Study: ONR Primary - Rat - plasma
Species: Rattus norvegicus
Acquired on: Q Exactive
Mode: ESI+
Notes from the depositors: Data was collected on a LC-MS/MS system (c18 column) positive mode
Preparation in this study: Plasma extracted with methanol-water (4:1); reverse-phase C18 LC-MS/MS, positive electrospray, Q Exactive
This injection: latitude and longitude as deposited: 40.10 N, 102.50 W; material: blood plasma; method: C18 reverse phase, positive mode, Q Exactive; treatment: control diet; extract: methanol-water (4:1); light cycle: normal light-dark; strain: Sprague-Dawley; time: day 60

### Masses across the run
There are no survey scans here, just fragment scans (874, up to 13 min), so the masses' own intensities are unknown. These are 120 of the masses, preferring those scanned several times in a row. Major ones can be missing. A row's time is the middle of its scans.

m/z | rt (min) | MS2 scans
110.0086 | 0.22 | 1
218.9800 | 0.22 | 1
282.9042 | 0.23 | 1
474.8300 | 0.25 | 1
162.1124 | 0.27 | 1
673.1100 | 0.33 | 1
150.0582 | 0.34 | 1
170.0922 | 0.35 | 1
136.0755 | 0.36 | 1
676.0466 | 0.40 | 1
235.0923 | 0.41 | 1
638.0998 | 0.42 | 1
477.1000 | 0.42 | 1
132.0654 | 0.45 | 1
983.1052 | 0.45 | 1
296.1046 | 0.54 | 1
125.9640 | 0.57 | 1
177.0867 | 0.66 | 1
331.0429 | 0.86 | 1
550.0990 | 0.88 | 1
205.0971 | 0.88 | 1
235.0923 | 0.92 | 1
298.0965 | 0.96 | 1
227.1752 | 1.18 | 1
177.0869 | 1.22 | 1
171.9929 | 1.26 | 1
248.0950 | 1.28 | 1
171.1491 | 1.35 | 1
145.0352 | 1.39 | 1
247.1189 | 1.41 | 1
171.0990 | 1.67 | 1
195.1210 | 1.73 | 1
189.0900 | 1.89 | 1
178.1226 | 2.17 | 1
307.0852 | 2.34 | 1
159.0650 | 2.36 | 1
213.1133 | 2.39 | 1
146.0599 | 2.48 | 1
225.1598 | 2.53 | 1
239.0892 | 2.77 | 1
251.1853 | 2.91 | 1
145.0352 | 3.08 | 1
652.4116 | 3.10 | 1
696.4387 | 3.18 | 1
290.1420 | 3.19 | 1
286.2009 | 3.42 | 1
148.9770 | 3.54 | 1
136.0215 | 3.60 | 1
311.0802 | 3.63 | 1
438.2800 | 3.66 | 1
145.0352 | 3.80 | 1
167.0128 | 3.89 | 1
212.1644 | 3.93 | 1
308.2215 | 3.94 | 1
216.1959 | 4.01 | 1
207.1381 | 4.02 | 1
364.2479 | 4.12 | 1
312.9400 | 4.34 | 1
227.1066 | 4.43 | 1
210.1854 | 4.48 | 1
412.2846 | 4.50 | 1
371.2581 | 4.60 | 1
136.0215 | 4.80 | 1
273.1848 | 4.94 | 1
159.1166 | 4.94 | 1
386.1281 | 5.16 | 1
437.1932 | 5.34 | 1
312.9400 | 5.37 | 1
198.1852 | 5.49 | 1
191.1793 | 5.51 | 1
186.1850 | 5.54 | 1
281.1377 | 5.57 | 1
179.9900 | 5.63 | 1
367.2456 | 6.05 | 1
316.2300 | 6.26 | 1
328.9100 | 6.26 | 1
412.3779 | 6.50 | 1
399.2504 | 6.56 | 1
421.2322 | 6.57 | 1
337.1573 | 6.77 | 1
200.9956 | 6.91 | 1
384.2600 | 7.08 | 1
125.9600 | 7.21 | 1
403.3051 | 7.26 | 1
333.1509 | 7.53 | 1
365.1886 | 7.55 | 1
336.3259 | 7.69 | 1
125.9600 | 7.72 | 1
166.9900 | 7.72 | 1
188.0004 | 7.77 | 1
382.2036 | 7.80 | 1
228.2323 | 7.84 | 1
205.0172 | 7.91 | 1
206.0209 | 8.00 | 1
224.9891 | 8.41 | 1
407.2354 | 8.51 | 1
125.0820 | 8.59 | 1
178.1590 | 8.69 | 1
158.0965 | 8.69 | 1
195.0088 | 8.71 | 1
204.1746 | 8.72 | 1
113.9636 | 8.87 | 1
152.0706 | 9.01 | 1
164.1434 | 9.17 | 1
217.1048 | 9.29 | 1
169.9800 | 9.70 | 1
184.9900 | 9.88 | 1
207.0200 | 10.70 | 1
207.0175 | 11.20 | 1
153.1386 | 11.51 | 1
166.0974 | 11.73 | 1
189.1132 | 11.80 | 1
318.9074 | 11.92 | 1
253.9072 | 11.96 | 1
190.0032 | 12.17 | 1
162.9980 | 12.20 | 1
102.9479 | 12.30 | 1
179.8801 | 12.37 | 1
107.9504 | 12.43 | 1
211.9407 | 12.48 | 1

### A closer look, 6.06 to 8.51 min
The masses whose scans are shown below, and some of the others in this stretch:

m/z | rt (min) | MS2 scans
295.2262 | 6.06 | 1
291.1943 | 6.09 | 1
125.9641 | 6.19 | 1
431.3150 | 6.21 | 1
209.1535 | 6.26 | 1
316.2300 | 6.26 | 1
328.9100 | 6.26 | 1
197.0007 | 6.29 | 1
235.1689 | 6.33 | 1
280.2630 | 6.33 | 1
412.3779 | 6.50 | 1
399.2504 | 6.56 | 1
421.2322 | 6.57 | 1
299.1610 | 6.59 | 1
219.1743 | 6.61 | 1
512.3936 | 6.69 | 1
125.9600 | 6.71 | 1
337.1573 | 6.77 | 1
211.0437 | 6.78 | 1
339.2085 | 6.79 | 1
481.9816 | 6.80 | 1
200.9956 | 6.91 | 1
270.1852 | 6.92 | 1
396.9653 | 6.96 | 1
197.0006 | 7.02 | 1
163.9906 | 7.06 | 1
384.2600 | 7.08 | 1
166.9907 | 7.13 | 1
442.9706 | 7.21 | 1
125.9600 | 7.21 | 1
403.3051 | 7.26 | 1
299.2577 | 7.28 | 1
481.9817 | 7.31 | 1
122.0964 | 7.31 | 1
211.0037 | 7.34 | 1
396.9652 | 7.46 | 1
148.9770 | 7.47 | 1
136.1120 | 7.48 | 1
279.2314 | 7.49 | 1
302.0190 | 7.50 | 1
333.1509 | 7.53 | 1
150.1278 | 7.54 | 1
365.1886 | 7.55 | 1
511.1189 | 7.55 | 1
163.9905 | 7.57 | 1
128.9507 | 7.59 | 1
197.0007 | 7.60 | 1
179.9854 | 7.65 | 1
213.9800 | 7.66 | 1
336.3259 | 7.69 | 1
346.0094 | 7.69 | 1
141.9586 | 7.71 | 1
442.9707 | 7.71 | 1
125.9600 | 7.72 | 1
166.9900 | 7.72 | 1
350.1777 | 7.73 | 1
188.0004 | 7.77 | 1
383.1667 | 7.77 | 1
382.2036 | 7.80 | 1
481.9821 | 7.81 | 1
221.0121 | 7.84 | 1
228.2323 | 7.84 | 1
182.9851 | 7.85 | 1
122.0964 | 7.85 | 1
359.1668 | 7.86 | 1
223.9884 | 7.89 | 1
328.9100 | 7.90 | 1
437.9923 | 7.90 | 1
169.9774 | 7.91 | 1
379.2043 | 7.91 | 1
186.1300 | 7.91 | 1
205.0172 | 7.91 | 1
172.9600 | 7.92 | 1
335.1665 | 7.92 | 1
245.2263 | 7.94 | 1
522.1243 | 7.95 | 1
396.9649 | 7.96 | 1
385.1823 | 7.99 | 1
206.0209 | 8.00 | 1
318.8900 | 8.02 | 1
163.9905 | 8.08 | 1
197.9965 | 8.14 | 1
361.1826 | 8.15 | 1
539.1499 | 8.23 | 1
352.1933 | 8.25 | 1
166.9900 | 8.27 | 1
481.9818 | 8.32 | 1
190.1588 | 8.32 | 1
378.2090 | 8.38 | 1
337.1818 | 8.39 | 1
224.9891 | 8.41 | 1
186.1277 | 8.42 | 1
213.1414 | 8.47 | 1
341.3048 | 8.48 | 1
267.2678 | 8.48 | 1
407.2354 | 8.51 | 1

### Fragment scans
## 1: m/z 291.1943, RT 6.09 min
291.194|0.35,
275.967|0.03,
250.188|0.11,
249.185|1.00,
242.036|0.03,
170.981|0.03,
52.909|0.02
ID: Ion formula probably C18H27O3+. This scan alone may not settle the call.
Annotated peaks: 291.194 C18H27O3+ precursor | 249.185 C16H25O2+ (C2H2O lost)

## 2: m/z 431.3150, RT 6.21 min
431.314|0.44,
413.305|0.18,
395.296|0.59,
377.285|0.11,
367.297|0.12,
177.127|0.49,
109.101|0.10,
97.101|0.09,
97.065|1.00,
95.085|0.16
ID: [M+H]+ of C27H42O4, probably CC(CCCC(C)C1CCC2C3C(O)CC4=CC(=O)CCC4(C)C3CCC12C)C(=O)O. Class: Steroids and steroid derivatives.
Annotated peaks: 431.314 C27H43O4+ precursor | 413.305 C27H41O3+ (H2O lost) | 377.285 C27H37O+ (3 H2O lost) | 177.127 C12H17O+ | 109.101 C8H13+ | 97.101 C7H13+ | 97.065 C6H9O+ | 95.085 C7H11+
Possible structures for C27H42O4 [M+H]+ (probability): CC(CCCC(C)C1CCC2C3C(O)CC4=CC(=O)CCC4(C)C3CCC12C)C(=O)O 0.89 | other 0.11

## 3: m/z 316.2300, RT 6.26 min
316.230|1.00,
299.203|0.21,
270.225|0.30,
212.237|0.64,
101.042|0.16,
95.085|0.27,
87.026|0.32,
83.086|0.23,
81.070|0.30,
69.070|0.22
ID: C17H34NO2S+; most likely C17H33NO2S as [M+H]+. No structure assigned. Class: Carboxylic acids and derivatives.
Annotated peaks: 316.230 C17H34NO2S+ precursor | 299.203 C17H31O2S+ (NH3 lost) | 270.225 C16H32NS+ (CH2O2 lost) | 212.237 C14H30N+ | 101.042 C5H9S+ | 95.085 C7H11+ | 87.026 C4H7S+ | 83.086 C6H11+ | 81.070 C6H9+ | 69.070 C5H9+
Possible structures for C17H33NO2S [M+H]+ (probability): 2-tridecyl-1,3-thiazolidine-4-carboxylic acid, CCCCCCCCCCCCCC1NC(C(=O)O)CS1 0.42 | other 0.58

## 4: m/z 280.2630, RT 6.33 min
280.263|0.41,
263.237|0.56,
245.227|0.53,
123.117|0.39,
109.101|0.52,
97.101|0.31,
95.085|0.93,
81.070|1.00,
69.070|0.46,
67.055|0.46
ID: The ion is C18H34NO+. Class: Fatty Acyls.
Annotated peaks: 280.263 C18H34NO+ precursor | 263.237 C18H31O+ (NH3 lost) | 245.227 C18H29+ (H2O + NH3 lost) | 123.117 C9H15+ | 109.101 C8H13+ | 97.101 C7H13+ | 95.085 C7H11+ | 81.070 C6H9+ | 69.070 C5H9+ | 67.055 C5H7+

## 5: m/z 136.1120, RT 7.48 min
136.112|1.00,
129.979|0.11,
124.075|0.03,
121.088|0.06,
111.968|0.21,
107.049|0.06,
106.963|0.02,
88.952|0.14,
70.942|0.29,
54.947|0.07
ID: Ion formula probably C9H14N+.

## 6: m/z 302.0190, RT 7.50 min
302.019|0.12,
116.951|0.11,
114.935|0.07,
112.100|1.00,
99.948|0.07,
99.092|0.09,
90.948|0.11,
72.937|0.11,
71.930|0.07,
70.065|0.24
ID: Likely inorganic or metal-containing ion. This scan alone may not settle the call.

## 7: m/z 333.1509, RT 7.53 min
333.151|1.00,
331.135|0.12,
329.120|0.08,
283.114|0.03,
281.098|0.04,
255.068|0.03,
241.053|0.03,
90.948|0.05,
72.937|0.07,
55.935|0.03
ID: Likely iron adduct ion: FeC18H29O2+.

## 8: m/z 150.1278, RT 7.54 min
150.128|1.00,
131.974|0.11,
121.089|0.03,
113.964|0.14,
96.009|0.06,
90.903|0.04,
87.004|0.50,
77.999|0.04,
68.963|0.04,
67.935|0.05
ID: The ion is C10H16N+.

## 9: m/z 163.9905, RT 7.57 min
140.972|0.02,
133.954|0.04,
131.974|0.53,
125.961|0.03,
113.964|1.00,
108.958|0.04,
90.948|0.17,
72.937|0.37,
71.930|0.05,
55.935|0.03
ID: Likely inorganic or metal-containing ion.

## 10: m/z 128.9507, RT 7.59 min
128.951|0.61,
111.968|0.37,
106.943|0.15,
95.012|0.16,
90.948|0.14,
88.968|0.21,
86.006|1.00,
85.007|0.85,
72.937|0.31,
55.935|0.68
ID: Likely inorganic or metal-containing ion.

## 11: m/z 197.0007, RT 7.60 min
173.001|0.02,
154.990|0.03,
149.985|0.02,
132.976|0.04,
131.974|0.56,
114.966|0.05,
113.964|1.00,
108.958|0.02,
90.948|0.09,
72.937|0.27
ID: Likely inorganic or metal-containing ion.

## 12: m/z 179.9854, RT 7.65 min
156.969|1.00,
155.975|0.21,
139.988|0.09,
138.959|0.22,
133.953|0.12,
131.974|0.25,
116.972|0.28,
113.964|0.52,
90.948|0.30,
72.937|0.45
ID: Likely iron adduct ion: FeC5H6N3O+.

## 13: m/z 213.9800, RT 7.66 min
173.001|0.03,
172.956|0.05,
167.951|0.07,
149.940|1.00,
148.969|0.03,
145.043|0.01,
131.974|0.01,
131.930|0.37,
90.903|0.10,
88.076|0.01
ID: Likely inorganic or metal-containing ion.

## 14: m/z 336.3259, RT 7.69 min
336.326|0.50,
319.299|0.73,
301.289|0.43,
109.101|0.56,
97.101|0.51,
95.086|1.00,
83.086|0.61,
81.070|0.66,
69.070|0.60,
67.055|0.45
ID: The ion is C22H42NO+.
Annotated peaks: 336.326 C22H42NO+ precursor | 319.299 C22H39O+ (NH3 lost) | 301.289 C22H37+ (H2O + NH3 lost) | 109.101 C8H13+ | 97.101 C7H13+ | 95.086 C7H11+ | 83.086 C6H11+ | 81.070 C6H9+ | 69.070 C5H9+ | 67.055 C5H7+

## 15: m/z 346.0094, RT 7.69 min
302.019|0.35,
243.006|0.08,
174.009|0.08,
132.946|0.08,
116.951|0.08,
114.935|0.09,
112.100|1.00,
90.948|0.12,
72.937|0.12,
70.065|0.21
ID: Likely iron adduct ion: FeC10H14N2O8+.

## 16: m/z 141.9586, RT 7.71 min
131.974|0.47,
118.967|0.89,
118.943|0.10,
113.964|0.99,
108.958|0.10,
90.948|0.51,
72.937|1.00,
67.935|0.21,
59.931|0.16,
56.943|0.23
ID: Likely inorganic or metal-containing ion.

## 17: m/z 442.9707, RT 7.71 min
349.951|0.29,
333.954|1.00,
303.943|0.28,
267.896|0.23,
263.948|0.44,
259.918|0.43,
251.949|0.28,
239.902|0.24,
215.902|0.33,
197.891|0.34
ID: Likely inorganic or metal-containing ion.

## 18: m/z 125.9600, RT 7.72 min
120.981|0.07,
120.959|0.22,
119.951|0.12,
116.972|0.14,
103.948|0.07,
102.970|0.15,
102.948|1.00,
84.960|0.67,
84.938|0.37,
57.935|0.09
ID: Likely inorganic or metal-containing ion.

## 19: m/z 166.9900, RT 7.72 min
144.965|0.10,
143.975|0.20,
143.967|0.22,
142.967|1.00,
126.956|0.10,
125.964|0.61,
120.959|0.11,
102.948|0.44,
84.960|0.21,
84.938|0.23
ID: Likely inorganic or metal-containing ion.

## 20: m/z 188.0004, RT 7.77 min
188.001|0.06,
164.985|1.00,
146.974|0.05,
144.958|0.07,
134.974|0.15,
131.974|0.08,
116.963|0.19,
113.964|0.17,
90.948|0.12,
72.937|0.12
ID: Likely inorganic or metal-containing ion.

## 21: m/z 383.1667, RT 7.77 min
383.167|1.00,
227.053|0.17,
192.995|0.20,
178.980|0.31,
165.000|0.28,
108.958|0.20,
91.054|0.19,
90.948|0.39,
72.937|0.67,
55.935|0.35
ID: Likely iron adduct ion: FeC14H35N2O4S+.

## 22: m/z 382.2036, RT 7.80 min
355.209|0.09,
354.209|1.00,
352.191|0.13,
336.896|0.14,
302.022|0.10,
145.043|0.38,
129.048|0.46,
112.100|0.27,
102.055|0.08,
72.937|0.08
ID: Precursor loses CO to 354.209. No formula scored well. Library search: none.

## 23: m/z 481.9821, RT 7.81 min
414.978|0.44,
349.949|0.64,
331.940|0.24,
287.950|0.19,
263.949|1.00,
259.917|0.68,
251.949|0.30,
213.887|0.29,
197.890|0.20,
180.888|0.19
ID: Likely inorganic or metal-containing ion.

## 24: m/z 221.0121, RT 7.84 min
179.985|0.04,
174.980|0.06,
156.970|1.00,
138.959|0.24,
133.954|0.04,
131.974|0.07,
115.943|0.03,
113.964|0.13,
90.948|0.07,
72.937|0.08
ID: Likely inorganic or metal-containing ion.

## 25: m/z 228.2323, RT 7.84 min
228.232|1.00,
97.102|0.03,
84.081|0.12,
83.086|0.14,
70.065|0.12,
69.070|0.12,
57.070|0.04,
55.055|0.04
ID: C14H30NO+; most likely C14H29NO as [M+H]+. No structure assigned.
Annotated peaks: 228.232 C14H30NO+ precursor | 97.102 C7H13+ | 84.081 C5H10N+ | 83.086 C6H11+ | 70.065 C4H8N+ | 69.070 C5H9+ | 57.070 C4H9+ | 55.055 C4H7+

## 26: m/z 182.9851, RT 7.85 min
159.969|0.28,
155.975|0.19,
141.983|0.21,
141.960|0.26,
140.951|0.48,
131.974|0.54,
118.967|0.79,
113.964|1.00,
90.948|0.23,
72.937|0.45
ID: Likely inorganic or metal-containing ion.

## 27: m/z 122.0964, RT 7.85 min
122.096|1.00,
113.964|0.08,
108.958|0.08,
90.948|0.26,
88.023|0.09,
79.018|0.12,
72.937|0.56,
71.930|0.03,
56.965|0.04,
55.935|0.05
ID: Ion formula probably C8H12N+.

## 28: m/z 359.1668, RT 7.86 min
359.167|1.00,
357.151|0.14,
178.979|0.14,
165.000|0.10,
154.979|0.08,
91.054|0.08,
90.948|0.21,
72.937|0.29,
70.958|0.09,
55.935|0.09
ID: Likely iron adduct ion: FeC17H35O2S+.

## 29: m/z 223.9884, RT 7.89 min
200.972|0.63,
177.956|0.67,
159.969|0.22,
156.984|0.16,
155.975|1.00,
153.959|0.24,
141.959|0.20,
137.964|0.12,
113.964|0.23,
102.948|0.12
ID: Likely inorganic or metal-containing ion.

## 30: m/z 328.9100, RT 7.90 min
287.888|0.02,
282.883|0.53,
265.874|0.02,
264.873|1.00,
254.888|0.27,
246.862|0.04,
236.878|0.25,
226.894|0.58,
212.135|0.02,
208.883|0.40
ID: Likely inorganic or metal-containing ion.

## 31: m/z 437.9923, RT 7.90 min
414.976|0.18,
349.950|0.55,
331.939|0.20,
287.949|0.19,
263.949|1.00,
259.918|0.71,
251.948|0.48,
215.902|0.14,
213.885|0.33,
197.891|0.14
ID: Likely inorganic or metal-containing ion.

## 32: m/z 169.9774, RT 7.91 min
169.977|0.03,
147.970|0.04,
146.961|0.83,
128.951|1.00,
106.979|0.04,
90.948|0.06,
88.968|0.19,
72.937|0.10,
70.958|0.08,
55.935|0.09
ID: Likely inorganic or metal-containing ion.

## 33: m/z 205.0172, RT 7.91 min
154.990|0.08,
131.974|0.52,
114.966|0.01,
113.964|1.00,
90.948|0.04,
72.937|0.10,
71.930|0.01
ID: Likely inorganic or metal-containing ion.

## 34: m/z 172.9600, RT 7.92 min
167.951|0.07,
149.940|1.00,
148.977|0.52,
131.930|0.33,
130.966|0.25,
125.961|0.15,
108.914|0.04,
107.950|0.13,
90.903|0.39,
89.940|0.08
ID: Likely inorganic or metal-containing ion.

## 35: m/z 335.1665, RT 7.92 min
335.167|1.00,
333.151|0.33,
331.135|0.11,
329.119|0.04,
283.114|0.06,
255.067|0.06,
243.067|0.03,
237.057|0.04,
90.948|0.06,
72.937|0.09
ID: Likely iron adduct ion: FeC18H31O2+.

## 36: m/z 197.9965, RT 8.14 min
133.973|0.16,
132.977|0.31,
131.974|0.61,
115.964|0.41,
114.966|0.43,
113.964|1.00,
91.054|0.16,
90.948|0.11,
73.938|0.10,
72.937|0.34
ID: Likely inorganic or metal-containing ion.

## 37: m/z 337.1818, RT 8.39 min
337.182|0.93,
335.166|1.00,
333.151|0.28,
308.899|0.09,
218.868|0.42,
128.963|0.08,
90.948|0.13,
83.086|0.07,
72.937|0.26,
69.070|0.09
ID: No formula scored well. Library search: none.

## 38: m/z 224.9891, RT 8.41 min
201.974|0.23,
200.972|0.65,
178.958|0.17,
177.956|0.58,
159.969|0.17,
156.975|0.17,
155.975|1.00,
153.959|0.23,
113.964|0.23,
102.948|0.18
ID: Likely inorganic or metal-containing ion.

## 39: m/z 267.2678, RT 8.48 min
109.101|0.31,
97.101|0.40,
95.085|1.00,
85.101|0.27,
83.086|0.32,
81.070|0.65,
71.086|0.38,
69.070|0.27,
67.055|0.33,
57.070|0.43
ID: The ion is C18H35O+. Class: Fatty Acyls.
Annotated peaks: 109.101 C8H13+ | 97.101 C7H13+ | 95.085 C7H11+ | 85.101 C6H13+ | 83.086 C6H11+ | 81.070 C6H9+ | 71.086 C5H11+ | 69.070 C5H9+ | 67.055 C5H7+ | 57.070 C4H9+

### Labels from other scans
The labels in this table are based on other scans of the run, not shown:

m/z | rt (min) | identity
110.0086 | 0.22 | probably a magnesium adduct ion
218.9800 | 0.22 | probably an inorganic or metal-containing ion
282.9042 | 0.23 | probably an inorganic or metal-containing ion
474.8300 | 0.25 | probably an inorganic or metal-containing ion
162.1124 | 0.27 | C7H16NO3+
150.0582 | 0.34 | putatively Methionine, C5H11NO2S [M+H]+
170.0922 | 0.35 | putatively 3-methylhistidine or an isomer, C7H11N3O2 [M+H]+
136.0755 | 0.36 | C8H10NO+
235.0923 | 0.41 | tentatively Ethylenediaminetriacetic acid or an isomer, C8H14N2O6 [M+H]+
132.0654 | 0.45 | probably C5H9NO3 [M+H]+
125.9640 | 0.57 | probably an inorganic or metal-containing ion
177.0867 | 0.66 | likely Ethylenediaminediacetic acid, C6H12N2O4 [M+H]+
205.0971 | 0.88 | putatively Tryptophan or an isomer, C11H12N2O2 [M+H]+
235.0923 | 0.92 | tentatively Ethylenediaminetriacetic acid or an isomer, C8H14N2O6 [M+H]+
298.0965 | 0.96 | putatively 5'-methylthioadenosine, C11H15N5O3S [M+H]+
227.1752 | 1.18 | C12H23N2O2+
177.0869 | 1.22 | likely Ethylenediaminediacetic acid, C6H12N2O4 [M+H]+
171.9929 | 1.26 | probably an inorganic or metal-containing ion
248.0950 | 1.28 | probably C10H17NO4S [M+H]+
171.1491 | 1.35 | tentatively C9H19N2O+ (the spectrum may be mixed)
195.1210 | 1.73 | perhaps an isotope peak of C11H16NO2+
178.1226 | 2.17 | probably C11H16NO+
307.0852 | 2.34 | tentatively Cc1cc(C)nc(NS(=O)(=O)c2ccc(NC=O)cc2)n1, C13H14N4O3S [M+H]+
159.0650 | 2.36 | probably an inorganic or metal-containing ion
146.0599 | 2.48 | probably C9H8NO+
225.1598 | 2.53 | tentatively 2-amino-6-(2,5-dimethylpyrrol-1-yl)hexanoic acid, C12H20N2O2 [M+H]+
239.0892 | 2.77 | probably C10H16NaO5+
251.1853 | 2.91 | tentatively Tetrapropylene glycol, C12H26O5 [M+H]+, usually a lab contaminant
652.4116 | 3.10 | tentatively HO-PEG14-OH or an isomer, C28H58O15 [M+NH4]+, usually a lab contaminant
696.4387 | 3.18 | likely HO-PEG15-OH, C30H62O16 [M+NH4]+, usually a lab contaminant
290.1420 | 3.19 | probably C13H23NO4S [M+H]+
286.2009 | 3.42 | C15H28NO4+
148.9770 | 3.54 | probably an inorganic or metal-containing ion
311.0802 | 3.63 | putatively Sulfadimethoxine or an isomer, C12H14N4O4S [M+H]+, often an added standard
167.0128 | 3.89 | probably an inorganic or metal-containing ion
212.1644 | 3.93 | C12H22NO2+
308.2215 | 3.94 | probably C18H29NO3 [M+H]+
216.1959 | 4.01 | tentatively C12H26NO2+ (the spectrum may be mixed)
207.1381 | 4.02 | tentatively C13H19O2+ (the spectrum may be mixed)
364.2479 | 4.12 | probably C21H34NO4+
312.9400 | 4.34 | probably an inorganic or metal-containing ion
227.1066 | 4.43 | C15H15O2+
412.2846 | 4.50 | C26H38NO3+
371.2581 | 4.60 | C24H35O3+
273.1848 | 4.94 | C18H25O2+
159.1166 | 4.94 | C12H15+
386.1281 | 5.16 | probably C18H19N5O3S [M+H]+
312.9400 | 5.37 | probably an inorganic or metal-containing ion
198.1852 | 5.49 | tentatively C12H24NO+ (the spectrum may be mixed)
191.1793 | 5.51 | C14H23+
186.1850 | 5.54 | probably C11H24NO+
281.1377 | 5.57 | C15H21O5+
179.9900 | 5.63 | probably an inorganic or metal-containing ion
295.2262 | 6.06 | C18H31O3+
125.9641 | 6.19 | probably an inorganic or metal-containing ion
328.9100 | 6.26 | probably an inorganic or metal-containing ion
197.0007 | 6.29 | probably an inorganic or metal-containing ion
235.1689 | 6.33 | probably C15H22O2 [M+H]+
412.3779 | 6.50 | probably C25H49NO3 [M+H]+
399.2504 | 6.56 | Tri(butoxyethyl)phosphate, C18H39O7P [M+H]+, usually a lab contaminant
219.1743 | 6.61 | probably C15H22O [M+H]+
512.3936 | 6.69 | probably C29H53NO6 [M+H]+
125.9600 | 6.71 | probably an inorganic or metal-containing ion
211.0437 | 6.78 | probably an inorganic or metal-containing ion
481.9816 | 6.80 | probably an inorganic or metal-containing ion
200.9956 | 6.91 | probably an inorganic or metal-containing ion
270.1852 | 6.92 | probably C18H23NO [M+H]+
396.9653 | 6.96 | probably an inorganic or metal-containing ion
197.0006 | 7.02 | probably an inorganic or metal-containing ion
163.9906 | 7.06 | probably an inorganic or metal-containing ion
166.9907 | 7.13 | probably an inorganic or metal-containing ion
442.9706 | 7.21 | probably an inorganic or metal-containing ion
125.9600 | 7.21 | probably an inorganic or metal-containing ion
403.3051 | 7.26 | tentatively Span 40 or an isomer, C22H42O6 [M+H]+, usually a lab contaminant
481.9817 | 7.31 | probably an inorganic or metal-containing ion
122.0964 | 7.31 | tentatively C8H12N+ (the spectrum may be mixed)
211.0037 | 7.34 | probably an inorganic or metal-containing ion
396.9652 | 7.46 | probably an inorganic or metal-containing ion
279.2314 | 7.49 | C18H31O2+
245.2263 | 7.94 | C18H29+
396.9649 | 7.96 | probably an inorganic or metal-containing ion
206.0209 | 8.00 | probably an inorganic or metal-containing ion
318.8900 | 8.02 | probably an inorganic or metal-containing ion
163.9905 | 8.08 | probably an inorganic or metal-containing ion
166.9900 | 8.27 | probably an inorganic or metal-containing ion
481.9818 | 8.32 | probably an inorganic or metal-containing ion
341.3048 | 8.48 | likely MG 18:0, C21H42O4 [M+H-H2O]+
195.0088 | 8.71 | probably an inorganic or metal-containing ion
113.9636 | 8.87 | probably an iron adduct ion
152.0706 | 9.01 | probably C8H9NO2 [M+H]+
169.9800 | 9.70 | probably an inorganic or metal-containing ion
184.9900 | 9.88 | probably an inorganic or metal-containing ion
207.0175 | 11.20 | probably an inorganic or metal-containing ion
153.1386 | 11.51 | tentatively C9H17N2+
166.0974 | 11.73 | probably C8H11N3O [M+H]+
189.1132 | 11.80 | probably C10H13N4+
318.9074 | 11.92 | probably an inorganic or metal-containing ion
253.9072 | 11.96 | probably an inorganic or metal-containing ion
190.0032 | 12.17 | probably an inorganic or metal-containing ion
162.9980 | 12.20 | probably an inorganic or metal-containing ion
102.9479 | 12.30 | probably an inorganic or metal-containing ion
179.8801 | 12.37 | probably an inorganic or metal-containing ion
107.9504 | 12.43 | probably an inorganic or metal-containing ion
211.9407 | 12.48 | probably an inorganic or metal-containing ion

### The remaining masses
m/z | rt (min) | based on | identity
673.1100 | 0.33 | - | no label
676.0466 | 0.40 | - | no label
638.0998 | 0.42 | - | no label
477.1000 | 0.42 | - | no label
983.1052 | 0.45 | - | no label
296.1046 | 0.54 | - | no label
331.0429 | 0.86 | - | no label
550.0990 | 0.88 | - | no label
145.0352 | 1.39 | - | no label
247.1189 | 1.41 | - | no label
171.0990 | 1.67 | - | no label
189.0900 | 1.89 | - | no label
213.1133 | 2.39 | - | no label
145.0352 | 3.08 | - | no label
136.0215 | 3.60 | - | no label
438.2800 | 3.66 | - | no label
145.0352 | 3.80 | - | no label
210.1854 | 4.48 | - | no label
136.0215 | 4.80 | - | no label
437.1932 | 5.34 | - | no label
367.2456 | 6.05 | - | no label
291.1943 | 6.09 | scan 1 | tentatively C18H27O3+
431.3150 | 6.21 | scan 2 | likely CC(CCCC(C)C1CCC2C3C(O)CC4=CC(=O)CCC4(C)C3CCC12C)C(=O)O, C27H42O4 [M+H]+
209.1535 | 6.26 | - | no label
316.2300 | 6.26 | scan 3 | probably C17H33NO2S [M+H]+
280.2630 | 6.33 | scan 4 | C18H34NO+
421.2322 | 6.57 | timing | probably [M+Na]+ of the molecule that gives 399.2504 (Tri(butoxyethyl)phosphate), usually a lab contaminant
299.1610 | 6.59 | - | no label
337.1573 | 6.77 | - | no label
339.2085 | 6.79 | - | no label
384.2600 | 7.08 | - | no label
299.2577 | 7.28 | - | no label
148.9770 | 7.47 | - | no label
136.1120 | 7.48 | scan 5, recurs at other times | tentatively C9H14N+ (perhaps background, or a peak's tail)
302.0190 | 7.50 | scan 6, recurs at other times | probably an inorganic or metal-containing ion (perhaps background, or a peak's tail)
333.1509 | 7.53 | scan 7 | probably an iron adduct ion
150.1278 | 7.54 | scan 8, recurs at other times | probably C10H16N+ (perhaps background, or a peak's tail)
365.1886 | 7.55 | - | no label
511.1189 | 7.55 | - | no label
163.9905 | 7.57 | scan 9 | probably an inorganic or metal-containing ion
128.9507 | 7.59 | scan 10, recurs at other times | probably an inorganic or metal-containing ion (perhaps background, or a peak's tail)
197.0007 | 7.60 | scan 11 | probably an inorganic or metal-containing ion
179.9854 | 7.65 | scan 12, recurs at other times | probably an iron adduct ion (perhaps background, or a peak's tail)
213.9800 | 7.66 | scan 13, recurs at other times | probably an inorganic or metal-containing ion (perhaps background, or a peak's tail)
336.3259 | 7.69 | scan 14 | C22H42NO+
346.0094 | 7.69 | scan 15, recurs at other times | probably an iron adduct ion (perhaps background, or a peak's tail)
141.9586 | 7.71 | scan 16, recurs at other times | probably an inorganic or metal-containing ion (perhaps background, or a peak's tail)
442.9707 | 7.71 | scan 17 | probably an inorganic or metal-containing ion
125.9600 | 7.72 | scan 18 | probably an inorganic or metal-containing ion
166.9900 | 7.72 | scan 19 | probably an inorganic or metal-containing ion
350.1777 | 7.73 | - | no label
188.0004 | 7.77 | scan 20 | probably an inorganic or metal-containing ion
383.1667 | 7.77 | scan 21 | probably an iron adduct ion
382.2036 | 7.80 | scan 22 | no label
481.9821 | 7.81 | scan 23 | probably an inorganic or metal-containing ion
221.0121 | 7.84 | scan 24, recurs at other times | probably an inorganic or metal-containing ion (perhaps background, or a peak's tail)
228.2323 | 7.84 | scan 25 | probably C14H29NO [M+H]+
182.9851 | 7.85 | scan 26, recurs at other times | probably an inorganic or metal-containing ion (perhaps background, or a peak's tail)
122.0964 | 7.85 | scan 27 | tentatively C8H12N+
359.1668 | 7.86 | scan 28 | probably an iron adduct ion
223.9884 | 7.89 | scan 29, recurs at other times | probably an inorganic or metal-containing ion (perhaps background, or a peak's tail)
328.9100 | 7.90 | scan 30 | probably an inorganic or metal-containing ion
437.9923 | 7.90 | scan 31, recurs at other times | probably an inorganic or metal-containing ion (perhaps background, or a peak's tail)
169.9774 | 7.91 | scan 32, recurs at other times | probably an inorganic or metal-containing ion (perhaps background, or a peak's tail)
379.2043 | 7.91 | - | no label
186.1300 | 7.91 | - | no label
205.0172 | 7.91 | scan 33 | probably an inorganic or metal-containing ion
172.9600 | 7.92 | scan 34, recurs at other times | probably an inorganic or metal-containing ion (perhaps background, or a peak's tail)
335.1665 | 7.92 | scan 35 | probably an iron adduct ion
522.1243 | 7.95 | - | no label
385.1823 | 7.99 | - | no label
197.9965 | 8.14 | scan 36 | probably an inorganic or metal-containing ion
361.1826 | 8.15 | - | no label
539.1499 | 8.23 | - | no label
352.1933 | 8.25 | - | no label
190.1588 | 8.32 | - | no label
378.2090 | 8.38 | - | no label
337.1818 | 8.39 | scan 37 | no label
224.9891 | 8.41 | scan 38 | probably an inorganic or metal-containing ion
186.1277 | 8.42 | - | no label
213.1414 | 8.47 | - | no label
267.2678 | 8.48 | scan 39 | C18H35O+
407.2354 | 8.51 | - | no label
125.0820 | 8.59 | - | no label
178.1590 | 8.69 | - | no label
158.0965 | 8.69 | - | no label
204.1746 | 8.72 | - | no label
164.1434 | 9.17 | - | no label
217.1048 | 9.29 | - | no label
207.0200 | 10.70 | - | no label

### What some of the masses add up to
- At 6.56 min, 2 masses probably come from one molecule, Tri(butoxyethyl)phosphate (C18H39O7P), usually a lab contaminant: 399.2504 [M+H]+ and 421.2322 [M+Na]+.